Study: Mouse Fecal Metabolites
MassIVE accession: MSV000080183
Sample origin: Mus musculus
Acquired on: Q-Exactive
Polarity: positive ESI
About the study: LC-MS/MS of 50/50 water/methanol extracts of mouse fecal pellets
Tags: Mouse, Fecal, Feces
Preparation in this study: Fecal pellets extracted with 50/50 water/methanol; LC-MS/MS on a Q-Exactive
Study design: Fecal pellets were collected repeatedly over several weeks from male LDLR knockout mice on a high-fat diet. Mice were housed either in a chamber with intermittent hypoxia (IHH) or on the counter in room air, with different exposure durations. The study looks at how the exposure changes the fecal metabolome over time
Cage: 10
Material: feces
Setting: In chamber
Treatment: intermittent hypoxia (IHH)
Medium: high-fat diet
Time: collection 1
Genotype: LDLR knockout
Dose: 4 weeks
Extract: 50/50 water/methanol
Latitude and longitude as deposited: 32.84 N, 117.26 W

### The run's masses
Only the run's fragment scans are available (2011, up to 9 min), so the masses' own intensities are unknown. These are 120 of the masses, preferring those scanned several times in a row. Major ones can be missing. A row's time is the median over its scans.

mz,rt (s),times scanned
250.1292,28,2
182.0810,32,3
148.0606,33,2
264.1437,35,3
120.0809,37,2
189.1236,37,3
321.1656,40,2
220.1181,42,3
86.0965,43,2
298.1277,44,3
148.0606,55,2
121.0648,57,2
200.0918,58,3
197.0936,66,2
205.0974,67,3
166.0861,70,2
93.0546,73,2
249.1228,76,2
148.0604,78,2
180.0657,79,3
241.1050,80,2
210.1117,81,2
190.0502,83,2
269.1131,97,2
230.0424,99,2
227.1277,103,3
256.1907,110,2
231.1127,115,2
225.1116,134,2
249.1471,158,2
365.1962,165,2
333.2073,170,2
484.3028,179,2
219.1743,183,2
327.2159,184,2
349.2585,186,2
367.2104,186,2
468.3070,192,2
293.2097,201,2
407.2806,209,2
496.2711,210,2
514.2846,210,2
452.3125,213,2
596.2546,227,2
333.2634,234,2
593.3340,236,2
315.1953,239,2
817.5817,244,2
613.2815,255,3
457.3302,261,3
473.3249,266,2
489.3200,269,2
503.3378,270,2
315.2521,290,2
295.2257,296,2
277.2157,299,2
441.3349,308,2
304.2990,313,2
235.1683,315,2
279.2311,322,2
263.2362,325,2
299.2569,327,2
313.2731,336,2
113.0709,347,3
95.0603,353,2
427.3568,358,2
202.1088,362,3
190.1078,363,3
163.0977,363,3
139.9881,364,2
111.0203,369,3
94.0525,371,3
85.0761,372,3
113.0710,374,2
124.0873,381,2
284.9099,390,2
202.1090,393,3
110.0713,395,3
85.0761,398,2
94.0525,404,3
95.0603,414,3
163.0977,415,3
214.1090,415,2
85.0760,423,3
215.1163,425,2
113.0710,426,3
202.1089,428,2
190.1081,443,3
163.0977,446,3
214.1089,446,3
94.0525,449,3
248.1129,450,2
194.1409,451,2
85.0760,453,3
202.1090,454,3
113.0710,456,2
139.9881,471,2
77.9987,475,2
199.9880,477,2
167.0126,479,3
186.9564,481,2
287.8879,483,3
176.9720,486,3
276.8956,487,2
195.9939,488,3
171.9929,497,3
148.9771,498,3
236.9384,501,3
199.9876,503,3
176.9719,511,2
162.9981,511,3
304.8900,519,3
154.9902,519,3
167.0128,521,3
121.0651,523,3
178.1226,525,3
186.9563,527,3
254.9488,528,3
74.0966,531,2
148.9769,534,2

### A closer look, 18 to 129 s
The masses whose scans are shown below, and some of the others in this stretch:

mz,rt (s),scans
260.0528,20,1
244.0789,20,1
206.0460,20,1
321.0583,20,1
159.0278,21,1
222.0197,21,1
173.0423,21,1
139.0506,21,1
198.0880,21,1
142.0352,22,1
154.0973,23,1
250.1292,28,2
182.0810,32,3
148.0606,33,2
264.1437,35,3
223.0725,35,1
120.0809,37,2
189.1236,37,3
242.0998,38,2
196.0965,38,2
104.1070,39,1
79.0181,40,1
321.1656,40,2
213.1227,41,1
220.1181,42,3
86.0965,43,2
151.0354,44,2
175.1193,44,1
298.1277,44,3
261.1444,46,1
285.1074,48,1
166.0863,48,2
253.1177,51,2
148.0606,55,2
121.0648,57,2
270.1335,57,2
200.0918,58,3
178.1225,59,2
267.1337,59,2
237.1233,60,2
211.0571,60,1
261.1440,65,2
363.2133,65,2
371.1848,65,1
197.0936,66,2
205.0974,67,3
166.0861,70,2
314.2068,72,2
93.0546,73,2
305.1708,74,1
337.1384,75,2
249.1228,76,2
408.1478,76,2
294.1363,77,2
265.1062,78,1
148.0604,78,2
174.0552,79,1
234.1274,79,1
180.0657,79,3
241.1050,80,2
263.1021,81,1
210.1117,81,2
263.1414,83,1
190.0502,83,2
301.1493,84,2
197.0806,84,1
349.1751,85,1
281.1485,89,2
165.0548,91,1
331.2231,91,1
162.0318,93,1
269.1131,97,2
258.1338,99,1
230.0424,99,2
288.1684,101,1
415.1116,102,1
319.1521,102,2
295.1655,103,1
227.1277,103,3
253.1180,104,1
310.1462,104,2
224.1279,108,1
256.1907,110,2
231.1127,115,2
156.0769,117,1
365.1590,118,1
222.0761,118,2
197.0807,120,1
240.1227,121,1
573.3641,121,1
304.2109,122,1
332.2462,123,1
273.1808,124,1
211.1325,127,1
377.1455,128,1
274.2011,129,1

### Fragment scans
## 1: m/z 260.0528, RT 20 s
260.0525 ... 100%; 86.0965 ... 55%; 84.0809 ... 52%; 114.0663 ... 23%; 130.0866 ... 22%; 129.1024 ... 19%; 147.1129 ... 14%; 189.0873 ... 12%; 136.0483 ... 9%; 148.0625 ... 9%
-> Tentatively N-acetylglucosamine, CC(=O)NC1C(O)OC(CO)C(O)C1O or a related isomer (C8H15NO6, [M+K]+). This ion alone may not settle the call. Estimated probability 0.58.
Assigned peaks: 260.0525 C8H15KNO6+ (precursor) | 130.0866 C6H12NO2+ (loss of C2H3KO4) | 86.0965 C5H12N+ (loss of C3H3KO6) | 84.0809 C5H10N+ (loss of C3H5KO6)

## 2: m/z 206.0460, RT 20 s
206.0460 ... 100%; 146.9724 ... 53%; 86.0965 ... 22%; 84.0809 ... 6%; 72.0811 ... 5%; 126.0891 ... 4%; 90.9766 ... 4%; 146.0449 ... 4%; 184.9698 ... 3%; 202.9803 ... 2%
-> Tentatively choline sulfate, C[N+](C)(C)CCOS(=O)(=O)[O-] (C5H13NO4S, [M+Na]+). Estimated probability 0.57.
Assigned peaks: 206.0460 C5H13NNaO4S+ (precursor) | 146.9724 C2H4NaO4S+ (loss of C3H9N) | 126.0891 C5H13NNaO+ (loss of SO3) | 86.0965 C5H12N+ (loss of HNaO4S) | 84.0809 C5H10N+ | 72.0811 C4H10N+ (loss of CH3NaO4S)
Ranked candidates: choline sulfate, C[N+](C)(C)CCOS(=O)(=O)[O-] as [M+Na]+ 0.57 | (2-hydroxy-2-sulfoethyl)-trimethylazanium, C[N+](C)(C)CC(O)S(=O)(=O)O as [M+Na]+ 0.04 | something else 0.39

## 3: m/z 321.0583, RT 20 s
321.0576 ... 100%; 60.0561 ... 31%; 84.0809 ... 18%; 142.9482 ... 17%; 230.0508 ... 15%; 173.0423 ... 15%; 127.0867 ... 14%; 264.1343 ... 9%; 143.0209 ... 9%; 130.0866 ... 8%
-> Small ions: 84.0809 C5H10N+. Commonly read as 84.0809 (lysine or pipecolate immonium), though other structures fit.

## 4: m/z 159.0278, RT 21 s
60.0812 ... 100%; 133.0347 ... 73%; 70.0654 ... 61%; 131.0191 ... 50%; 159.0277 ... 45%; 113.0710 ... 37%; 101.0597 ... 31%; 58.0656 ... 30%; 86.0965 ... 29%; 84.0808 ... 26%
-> Not annotated.

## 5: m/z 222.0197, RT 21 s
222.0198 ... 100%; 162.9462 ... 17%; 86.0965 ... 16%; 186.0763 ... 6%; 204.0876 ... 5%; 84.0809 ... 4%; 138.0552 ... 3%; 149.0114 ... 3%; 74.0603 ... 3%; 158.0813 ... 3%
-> Elutes with scan 2, and together they fit one molecule, C5H13NO4S, as [M+Na]+ there and [M+K]+ here. The ion is then C5H13KNO4S+.
Assigned peaks: 222.0198 C5H13KNO4S+ (precursor) | 162.9462 C2H4KO4S+ (loss of C3H9N) | 86.0965 C5H12N+ (loss of HKO4S) | 84.0809 C5H10N+ | 74.0603 C3H8NO+ (loss of C2H5KO3S)
Ranked candidates for C5H13NO4S [M+K]+: choline sulfate, C[N+](C)(C)CCOS(=O)(=O)[O-] 0.47 | something else 0.53

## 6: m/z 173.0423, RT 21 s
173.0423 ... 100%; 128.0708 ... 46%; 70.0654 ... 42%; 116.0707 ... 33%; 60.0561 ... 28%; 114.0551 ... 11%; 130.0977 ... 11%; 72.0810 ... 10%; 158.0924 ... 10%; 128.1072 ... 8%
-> No annotation.

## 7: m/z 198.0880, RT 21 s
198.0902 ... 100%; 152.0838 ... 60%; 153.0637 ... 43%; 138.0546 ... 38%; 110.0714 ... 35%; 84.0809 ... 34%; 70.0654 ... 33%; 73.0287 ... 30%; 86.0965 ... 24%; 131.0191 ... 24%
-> Mass differences fit CH2O2 to 152.0838. Small ions: 86.0965 C5H12N+, 84.0809 C5H10N+, 73.0287 C3H5O2+, 70.0654 C4H8N+. Commonly read as 86.0965 (leucine or isoleucine immonium), 84.0809 (lysine or pipecolate immonium), 70.0654 (proline immonium), though other structures fit.

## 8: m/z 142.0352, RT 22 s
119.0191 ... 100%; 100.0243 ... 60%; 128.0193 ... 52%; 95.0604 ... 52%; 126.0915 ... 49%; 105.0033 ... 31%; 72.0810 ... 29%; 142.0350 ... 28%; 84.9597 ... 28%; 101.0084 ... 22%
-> Mass differences fit C2H2O to 100.0243.

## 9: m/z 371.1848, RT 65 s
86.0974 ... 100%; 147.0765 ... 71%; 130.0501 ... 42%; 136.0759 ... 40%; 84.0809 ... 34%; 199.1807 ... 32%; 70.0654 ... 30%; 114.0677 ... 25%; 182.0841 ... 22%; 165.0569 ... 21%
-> Small ions: 130.0501 C5H8NO3+, 86.0974 C5H12N+, 84.0809 C5H10N+, 70.0654 C4H8N+. Commonly read as 86.0974 (leucine or isoleucine immonium), 84.0809 (lysine or pipecolate immonium), 70.0654 (proline immonium), though other structures fit.

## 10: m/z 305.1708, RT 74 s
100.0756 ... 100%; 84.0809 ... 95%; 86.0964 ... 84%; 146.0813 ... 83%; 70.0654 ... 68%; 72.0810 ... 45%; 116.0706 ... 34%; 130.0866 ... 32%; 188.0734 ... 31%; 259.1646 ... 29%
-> Likely formula C13H24N2O6 ([M+H]+, ion C13H25N2O6+). Estimated probability 0.76.
Assigned peaks: 259.1646 C12H23N2O4+ (loss of CH2O2) | 146.0813 C6H12NO3+ (loss of C7H13NO3) | 130.0866 C6H12NO2+ (loss of C7H13NO4) | 116.0706 C5H10NO2+ (loss of C8H15NO4) | 100.0756 C5H10NO+ | 86.0964 C5H12N+ | 84.0809 C5H10N+ | 72.0810 C4H10N+ | 70.0654 C4H8N+

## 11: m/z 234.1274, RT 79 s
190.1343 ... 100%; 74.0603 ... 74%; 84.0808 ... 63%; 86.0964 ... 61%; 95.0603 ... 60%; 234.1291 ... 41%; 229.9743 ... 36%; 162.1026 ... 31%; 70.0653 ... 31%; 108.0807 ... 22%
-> Small ions: 86.0964 C5H12N+, 84.0808 C5H10N+, 74.0603 C3H8NO+, 70.0653 C4H8N+. Commonly read as 86.0964 (leucine or isoleucine immonium), 84.0808 (lysine or pipecolate immonium), 70.0653 (proline immonium), though other structures fit.

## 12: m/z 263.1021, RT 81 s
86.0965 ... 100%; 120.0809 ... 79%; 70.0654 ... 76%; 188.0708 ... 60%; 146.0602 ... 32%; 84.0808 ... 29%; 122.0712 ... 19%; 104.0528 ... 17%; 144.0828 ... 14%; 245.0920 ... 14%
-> Likely formula C13H14N2O4 ([M+H]+, ion C13H15N2O4+). Estimated probability 0.92.
Assigned peaks: 245.0920 C13H13N2O3+ (loss of H2O) | 188.0708 C11H10NO2+ (loss of C2H5NO2) | 146.0602 C9H8NO+ (loss of C4H7NO3) | 120.0809 C8H10N+ (loss of C5H5NO4) | 84.0808 C5H10N+ (loss of C8H5NO4) | 70.0654 C4H8N+ (loss of C9H7NO4)

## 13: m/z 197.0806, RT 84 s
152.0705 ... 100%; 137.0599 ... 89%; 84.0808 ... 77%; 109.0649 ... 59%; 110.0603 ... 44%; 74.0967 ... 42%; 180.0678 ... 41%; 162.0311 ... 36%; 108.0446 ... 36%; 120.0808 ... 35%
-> Mass differences fit C2H4O2 to 137.0599. Small ions: 120.0808 C8H10N+. Commonly read as 120.0808 (phenylalanine immonium), though other structures fit.

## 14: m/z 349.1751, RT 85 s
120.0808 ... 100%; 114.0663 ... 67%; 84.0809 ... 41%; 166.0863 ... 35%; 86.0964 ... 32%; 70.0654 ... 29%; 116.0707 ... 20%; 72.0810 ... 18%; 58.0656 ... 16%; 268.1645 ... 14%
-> Best ion formula, uncertain: C18H25N2O5+. Estimated probability 0.55.
Assigned peaks: 166.0863 C9H12NO2+ (loss of C9H13NO3) | 120.0808 C8H10N+ | 86.0964 C5H12N+ | 84.0809 C5H10N+ | 72.0810 C4H10N+ | 70.0654 C4H8N+ | 58.0656 C3H8N+

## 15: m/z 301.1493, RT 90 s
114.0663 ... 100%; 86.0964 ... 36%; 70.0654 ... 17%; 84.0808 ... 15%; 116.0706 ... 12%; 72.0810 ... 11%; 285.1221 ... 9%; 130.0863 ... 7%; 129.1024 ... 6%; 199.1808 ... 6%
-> Likely formula C12H20N4O5 ([M+H]+, ion C12H21N4O5+). Estimated probability 0.84.
Assigned peaks: 130.0863 C6H12NO2+ (loss of C6H9N3O3) | 129.1024 C6H13N2O+ (loss of C6H8N2O4) | 114.0663 C4H8N3O+ (loss of C8H13NO4) | 86.0964 C5H12N+ | 84.0808 C5H10N+ | 72.0810 C4H10N+ | 70.0654 C4H8N+

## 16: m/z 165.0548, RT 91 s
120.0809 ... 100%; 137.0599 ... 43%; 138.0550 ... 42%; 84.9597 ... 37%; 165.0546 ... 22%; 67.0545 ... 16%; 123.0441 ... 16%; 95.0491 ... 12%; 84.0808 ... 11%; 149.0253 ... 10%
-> Mass differences fit CO to 137.0599, C2H2O to 123.0441. Small ions: 67.0545 C5H7+.

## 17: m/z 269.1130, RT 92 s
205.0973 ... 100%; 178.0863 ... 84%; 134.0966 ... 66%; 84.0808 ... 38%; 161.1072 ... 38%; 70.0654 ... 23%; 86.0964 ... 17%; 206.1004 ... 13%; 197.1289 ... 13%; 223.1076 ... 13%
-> Likely formula C12H16N2O5 ([M+H]+, ion C12H17N2O5+). Estimated probability 0.96.
Assigned peaks: 223.1076 C11H15N2O3+ (loss of CH2O2) | 205.0973 C11H13N2O2+ (loss of CH2O2 + H2O) | 197.1289 C10H17N2O2+ (loss of C2O3) | 178.0863 C10H12NO2+ (loss of C2H5NO3) | 161.1072 C10H13N2+ (loss of C2H4O5) | 134.0966 C9H12N+ (loss of C3H5NO5) | 86.0964 C5H12N+ (loss of C7H5NO5) | 84.0808 C5H10N+ (loss of C7H7NO5) | 70.0654 C4H8N+ (loss of C8H9NO5)
Ranked candidates for C12H16N2O5 [M+H]+: NC(CCCCn1c(C=O)ccc1C(=O)O)C(=O)O (in silico) 0.18 | something else 0.82

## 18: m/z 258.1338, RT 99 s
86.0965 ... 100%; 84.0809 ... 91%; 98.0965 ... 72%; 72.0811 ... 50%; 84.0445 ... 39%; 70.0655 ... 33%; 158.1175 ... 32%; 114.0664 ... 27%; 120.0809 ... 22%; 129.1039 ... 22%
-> Best ion formula, uncertain: C12H20NO5+. This ion alone may not settle the call. Estimated probability 0.58.
Assigned peaks: 158.1175 C8H16NO2+ (loss of C4H4O3) | 120.0809 C8H10N+ (loss of C4H10O5) | 98.0965 C6H12N+ (loss of C6H8O5) | 86.0965 C5H12N+ (loss of C7H8O5) | 84.0809 C5H10N+ (loss of C7H10O5) | 84.0445 C4H6NO+ (loss of C8H14O4) | 72.0811 C4H10N+ (loss of C8H10O5) | 70.0655 C4H8N+ (loss of C8H12O5)

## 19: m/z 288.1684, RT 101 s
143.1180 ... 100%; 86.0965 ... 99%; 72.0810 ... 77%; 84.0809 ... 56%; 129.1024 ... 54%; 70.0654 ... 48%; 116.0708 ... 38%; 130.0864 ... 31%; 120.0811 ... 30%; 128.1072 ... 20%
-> Small ions: 120.0811 C8H10N+, 116.0708 C5H10NO2+, 86.0965 C5H12N+, 84.0809 C5H10N+, 72.0810 C4H10N+, 70.0654 C4H8N+. Commonly read as 120.0811 (phenylalanine immonium), 86.0965 (leucine or isoleucine immonium), 84.0809 (lysine or pipecolate immonium), though other structures fit.

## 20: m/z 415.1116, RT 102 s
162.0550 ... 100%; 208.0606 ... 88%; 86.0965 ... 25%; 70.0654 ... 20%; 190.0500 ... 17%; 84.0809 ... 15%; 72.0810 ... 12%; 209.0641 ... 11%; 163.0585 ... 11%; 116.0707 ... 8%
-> Best ion formula, uncertain: C20H19N2O8+. Estimated probability 0.71.
Assigned peaks: 208.0606 C10H10NO4+ | 190.0500 C10H8NO3+ | 162.0550 C9H8NO2+ | 116.0707 C5H10NO2+ | 84.0809 C5H10N+ | 72.0810 C4H10N+ | 70.0654 C4H8N+

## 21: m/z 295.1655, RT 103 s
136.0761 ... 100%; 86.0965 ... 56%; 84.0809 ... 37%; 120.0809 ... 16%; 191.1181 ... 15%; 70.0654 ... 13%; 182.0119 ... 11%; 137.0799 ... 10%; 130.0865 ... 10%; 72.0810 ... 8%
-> H-Leu-Tyr-OH, CC(C)CC(N)C(=O)NC(Cc1ccc(O)cc1)C(=O)O or a close isomer (C15H22N2O4, [M+H]+). Estimated probability 0.92.
Assigned peaks: 191.1181 C11H15N2O+ (loss of C4H8O3) | 136.0761 C8H10NO+ (loss of C7H13NO3) | 130.0865 C6H12NO2+ (loss of C9H11NO2) | 120.0809 C8H10N+ (loss of C7H13NO4) | 86.0965 C5H12N+ | 84.0809 C5H10N+ | 72.0810 C4H10N+ | 70.0654 C4H8N+
Ranked candidates for C15H22N2O4 [M+H]+: H-Leu-Tyr-OH, CC(C)CC(N)C(=O)NC(Cc1ccc(O)cc1)C(=O)O 0.44 | Ile-Tyr, CCC(C)C(N)C(=O)NC(Cc1ccc(O)cc1)C(=O)O 0.07 | something else 0.49

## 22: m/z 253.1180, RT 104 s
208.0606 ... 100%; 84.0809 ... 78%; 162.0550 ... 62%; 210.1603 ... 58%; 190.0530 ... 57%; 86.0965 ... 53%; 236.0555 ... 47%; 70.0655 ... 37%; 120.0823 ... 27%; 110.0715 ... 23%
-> Composition C12H17N2O4+; not identified further. Estimated probability 0.99.
Assigned peaks: 208.0606 C10H10NO4+ (loss of C2H7N) | 162.0550 C9H8NO2+ (loss of C3H9NO2) | 86.0965 C5H12N+ (loss of C7H5NO4) | 84.0809 C5H10N+ (loss of C7H7NO4) | 70.0655 C4H8N+ (loss of C8H9NO4)

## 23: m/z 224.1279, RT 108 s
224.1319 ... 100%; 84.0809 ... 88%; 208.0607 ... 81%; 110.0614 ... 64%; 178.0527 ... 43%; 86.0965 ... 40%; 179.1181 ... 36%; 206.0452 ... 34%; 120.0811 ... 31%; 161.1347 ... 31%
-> Small ions: 120.0811 C8H10N+, 110.0614 C6H8NO+, 86.0965 C5H12N+, 84.0809 C5H10N+. Commonly read as 120.0811 (phenylalanine immonium), 86.0965 (leucine or isoleucine immonium), 84.0809 (lysine or pipecolate immonium), though other structures fit.

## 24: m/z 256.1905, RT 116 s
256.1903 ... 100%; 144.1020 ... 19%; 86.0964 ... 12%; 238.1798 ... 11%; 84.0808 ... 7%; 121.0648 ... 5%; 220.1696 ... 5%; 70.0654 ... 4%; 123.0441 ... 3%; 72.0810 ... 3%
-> Likely formula C14H25NO3 ([M+H]+, ion C14H26NO3+). Estimated probability 0.74.
Assigned peaks: 256.1903 C14H26NO3+ (precursor) | 238.1798 C14H24NO2+ (loss of H2O) | 220.1696 C14H22NO+ (loss of 2 H2O) | 144.1020 C7H14NO2+ (loss of C7H12O) | 123.0441 C7H7O2+ | 121.0648 C8H9O+ | 86.0964 C5H12N+ (loss of C9H14O3) | 84.0808 C5H10N+ (loss of C9H16O3) | 72.0810 C4H10N+ (loss of C10H16O3) | 70.0654 C4H8N+ (loss of C10H18O3)

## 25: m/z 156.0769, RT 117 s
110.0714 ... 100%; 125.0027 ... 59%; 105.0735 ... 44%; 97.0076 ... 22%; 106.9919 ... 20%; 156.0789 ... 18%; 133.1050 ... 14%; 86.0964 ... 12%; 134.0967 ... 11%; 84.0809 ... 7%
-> Likely histidine, NC(Cc1c[nH]cn1)C(=O)O (C6H9N3O2, [M+H]+). Much of the strong signal is not assigned to this ion.

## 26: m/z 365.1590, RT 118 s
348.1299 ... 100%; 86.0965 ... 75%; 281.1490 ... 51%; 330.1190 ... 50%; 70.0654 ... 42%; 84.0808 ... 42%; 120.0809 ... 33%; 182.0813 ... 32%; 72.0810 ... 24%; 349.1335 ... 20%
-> Small ions: 120.0809 C8H10N+, 86.0965 C5H12N+, 84.0808 C5H10N+, 72.0810 C4H10N+, 70.0654 C4H8N+. Commonly read as 120.0809 (phenylalanine immonium), 86.0965 (leucine or isoleucine immonium), 84.0808 (lysine or pipecolate immonium), though other structures fit. Ranked ion formulas (unconfirmed): C18H22N4NaO3+, score 0.11.

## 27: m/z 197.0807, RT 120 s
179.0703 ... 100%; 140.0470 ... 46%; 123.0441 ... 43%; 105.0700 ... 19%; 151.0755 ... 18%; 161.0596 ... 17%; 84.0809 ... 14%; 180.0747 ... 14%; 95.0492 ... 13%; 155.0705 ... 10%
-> Ion C10H13O4+; neutral C10H12O4, RDBE 5; structure open.
Assigned peaks: 179.0703 C10H11O3+ (loss of H2O) | 161.0596 C10H9O2+ (loss of 2 H2O) | 155.0705 C8H11O3+ (loss of C2H2O) | 151.0755 C9H11O2+ (loss of CH2O2) | 123.0441 C7H7O2+ (loss of C3H6O2) | 105.0700 C8H9+ (loss of C2H4O4) | 95.0492 C6H7O+ (loss of C4H6O3)

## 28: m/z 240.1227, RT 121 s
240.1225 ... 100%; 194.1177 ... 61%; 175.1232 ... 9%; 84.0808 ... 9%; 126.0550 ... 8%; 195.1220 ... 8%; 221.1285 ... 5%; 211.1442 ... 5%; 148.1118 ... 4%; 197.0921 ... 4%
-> Likely formula C12H17NO4 ([M+H]+, ion C12H18NO4+). Estimated probability 0.97.
Assigned peaks: 240.1225 C12H18NO4+ (precursor) | 194.1177 C11H16NO2+ (loss of CH2O2) | 148.1118 C10H14N+ (loss of C2H4O4) | 126.0550 C6H8NO2+ (loss of C6H10O2) | 84.0808 C5H10N+ (loss of C7H8O4)

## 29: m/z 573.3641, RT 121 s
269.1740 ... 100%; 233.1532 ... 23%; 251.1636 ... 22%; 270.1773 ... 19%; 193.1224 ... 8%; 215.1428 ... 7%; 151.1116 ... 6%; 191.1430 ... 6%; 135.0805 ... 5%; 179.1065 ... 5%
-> Composition C30H53O10+; not identified further. Estimated probability 0.95.
Assigned peaks: 269.1740 C15H25O4+ | 251.1636 C15H23O3+ | 233.1532 C15H21O2+ | 215.1428 C15H19O+ | 193.1224 C12H17O2+ | 191.1430 C13H19O+ | 179.1065 C11H15O2+ | 151.1116 C10H15O+ | 135.0805 C9H11O+

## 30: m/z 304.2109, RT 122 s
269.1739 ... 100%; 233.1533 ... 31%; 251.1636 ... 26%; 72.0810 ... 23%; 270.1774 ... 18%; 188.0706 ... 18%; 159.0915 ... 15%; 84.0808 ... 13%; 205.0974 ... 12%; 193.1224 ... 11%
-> Composition C15H30NO5+; not identified further. Estimated probability 1.00.
Assigned peaks: 269.1739 C15H25O4+ (loss of H2O + NH3) | 251.1636 C15H23O3+ (loss of 2 H2O + NH3) | 233.1533 C15H21O2+ | 193.1224 C12H17O2+

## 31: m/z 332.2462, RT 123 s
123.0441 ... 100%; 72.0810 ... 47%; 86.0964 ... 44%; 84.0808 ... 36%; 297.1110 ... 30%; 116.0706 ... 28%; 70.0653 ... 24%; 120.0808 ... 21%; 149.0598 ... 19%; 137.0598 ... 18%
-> Small ions: 120.0808 C8H10N+, 116.0706 C5H10NO2+, 86.0964 C5H12N+, 84.0808 C5H10N+, 72.0810 C4H10N+, 70.0653 C4H8N+. Commonly read as 120.0808 (phenylalanine immonium), 86.0964 (leucine or isoleucine immonium), 84.0808 (lysine or pipecolate immonium), though other structures fit.

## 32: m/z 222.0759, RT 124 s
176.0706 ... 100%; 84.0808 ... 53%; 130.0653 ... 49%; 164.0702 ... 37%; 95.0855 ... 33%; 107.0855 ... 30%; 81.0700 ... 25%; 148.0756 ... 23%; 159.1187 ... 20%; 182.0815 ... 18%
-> Likely formula C11H11NO4 ([M+H]+, ion C11H12NO4+). Estimated probability 0.84.
Assigned peaks: 176.0706 C10H10NO2+ (loss of CH2O2) | 164.0702 C9H10NO2+ (loss of C2H2O2) | 148.0756 C9H10NO+ (loss of C2H2O3) | 130.0653 C9H8N+ (loss of C2H4O4) | 107.0855 C8H11+ (loss of C3HNO4) | 81.0700 C6H9+ (loss of C5H3NO4)

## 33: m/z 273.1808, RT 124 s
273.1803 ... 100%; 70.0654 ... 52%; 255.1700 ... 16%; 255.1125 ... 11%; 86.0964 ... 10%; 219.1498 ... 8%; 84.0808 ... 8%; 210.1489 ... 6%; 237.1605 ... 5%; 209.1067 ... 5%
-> Best ion formula, uncertain: C13H25N2O4+. Estimated probability 0.78.
Assigned peaks: 273.1803 C13H25N2O4+ (precursor) | 255.1700 C13H23N2O3+ (loss of H2O) | 237.1605 C13H21N2O2+ (loss of 2 H2O) | 219.1498 C13H19N2O+ (loss of 3 H2O) | 210.1489 C12H20NO2+ (loss of CH5NO2) | 86.0964 C5H12N+ (loss of C8H13NO4) | 84.0808 C5H10N+ (loss of C8H15NO4) | 70.0654 C4H8N+

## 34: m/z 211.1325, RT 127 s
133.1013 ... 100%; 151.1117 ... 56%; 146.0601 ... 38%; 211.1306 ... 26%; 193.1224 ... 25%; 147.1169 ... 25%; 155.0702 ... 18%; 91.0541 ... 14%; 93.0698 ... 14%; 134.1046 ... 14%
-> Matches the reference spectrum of Jasmonic acid. Formula C12H18O3, ion [M+H]+, structure CCC=CCC1C(=O)CCC1CC(=O)O.
Assigned peaks: 211.1306 C12H19O3+ (precursor) | 193.1224 C12H17O2+ (loss of H2O) | 155.0702 C8H11O3+ (piece *CC1C(=O)CCC1CC(=O)O) | 151.1117 C10H15O+ (piece *C1CCC(=O)C1CC=CCC) | 147.1169 C11H15+ (loss of CH2O2 + H2O) | 133.1013 C10H13+ (loss of C2H6O3) | 93.0698 C7H9+ (loss of C5H10O3) | 91.0541 C7H7+ (loss of C5H12O3)

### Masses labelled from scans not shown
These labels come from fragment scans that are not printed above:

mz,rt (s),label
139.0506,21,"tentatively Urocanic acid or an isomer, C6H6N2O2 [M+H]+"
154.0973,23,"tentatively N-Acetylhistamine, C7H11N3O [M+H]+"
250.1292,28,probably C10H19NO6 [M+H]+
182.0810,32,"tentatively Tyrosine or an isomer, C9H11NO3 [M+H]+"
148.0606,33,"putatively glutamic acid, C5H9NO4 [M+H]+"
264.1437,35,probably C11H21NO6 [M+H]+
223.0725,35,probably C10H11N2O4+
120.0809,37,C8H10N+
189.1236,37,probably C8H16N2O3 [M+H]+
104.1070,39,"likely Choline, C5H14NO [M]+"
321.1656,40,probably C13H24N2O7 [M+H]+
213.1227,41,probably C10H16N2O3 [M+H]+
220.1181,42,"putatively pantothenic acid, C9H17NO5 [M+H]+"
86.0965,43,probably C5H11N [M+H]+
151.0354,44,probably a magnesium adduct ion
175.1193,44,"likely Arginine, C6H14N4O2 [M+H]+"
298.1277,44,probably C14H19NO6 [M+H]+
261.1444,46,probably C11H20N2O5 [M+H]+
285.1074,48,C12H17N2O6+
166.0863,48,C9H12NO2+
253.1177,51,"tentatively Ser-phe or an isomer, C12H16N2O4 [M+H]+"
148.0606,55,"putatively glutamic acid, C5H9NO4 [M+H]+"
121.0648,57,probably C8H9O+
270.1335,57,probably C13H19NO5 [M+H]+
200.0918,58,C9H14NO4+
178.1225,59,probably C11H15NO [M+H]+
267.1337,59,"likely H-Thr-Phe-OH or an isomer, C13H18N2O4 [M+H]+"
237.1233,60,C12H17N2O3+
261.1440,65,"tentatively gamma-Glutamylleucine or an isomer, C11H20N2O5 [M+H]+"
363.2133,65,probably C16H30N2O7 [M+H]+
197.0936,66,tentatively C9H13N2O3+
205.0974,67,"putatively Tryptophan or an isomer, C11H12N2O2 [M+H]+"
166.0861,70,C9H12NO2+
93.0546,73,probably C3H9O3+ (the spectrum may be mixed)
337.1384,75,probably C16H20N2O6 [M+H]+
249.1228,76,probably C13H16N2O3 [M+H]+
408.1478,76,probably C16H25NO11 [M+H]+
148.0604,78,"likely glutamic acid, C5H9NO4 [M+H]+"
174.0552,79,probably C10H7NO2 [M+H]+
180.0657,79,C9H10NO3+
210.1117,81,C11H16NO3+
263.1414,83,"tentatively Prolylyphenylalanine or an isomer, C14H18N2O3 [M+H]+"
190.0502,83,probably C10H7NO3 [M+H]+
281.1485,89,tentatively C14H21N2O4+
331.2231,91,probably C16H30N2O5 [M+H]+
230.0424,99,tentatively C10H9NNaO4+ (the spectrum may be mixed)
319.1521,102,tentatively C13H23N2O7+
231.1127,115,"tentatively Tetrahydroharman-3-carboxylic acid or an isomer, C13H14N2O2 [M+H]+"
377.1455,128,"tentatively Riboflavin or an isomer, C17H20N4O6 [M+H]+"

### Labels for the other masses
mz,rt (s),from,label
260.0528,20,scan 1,"tentatively N-acetylglucosamine or an isomer, C8H15NO6 [M+K]+"
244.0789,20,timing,probably [M+Na]+ of the molecule that gives 260.0528 (tentatively N-acetylglucosamine or an isomer)
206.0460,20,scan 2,"tentatively choline sulfate, C5H13NO4S [M+Na]+"
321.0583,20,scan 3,unassigned
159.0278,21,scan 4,unassigned
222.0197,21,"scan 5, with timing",probably [M+K]+ of the molecule that gives 206.0460 (tentatively choline sulfate)
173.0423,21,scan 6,unassigned
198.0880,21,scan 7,unassigned
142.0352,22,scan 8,unassigned
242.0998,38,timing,probably [M+Na]+ of the molecule that gives 220.1181 (putatively pantothenic acid)
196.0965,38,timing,probably [M+H-NH3]+ of the molecule that gives 213.1227 (C10H16N2O3)
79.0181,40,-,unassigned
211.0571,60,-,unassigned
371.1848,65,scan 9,unassigned
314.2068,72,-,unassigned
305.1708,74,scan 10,probably C13H24N2O6 [M+H]+
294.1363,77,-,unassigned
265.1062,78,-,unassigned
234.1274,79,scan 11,unassigned
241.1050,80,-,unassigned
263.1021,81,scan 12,probably C13H14N2O4 [M+H]+
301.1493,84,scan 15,probably C12H20N4O5 [M+H]+
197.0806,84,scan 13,unassigned
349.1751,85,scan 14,tentatively C18H25N2O5+
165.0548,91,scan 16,unassigned
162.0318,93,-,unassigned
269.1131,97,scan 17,probably C12H16N2O5 [M+H]+
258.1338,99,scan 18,tentatively C12H20NO5+
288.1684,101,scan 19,unassigned
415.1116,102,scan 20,tentatively C20H19N2O8+
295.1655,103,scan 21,"H-Leu-Tyr-OH or an isomer, C15H22N2O4 [M+H]+"
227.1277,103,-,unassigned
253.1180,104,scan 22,C12H17N2O4+
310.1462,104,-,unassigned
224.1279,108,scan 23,unassigned
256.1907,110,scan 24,probably C14H25NO3 [M+H]+
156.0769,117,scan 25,"likely histidine, C6H9N3O2 [M+H]+ (the spectrum may be mixed)"
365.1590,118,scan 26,unassigned
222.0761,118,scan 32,probably C11H11NO4 [M+H]+
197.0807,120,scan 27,C10H13O4+
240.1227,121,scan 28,probably C12H17NO4 [M+H]+
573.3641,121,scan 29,C30H53O10+
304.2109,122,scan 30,C15H30NO5+
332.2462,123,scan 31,unassigned
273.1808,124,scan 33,tentatively C13H25N2O4+
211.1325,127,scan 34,"putatively Jasmonic acid, C12H18O3 [M+H]+"
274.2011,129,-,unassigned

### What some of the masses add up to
- At 20 s, 2 masses probably come from one molecule, tentatively N-acetylglucosamine or an isomer (C8H15NO6): 260.0528 [M+K]+ and 244.0789 [M+Na]+.
- At 20 s, 2 masses probably come from one molecule, tentatively choline sulfate (C5H13NO4S): 206.0460 [M+Na]+ and 222.0197 [M+K]+.
- At 41 s, 2 masses probably come from one molecule, C10H16N2O3: 213.1227 [M+H]+ and 196.0965 [M+H-NH3]+.
- At 42 s, 2 masses probably come from one molecule, putatively pantothenic acid (C9H17NO5): 220.1181 [M+H]+ and 242.0998 [M+Na]+.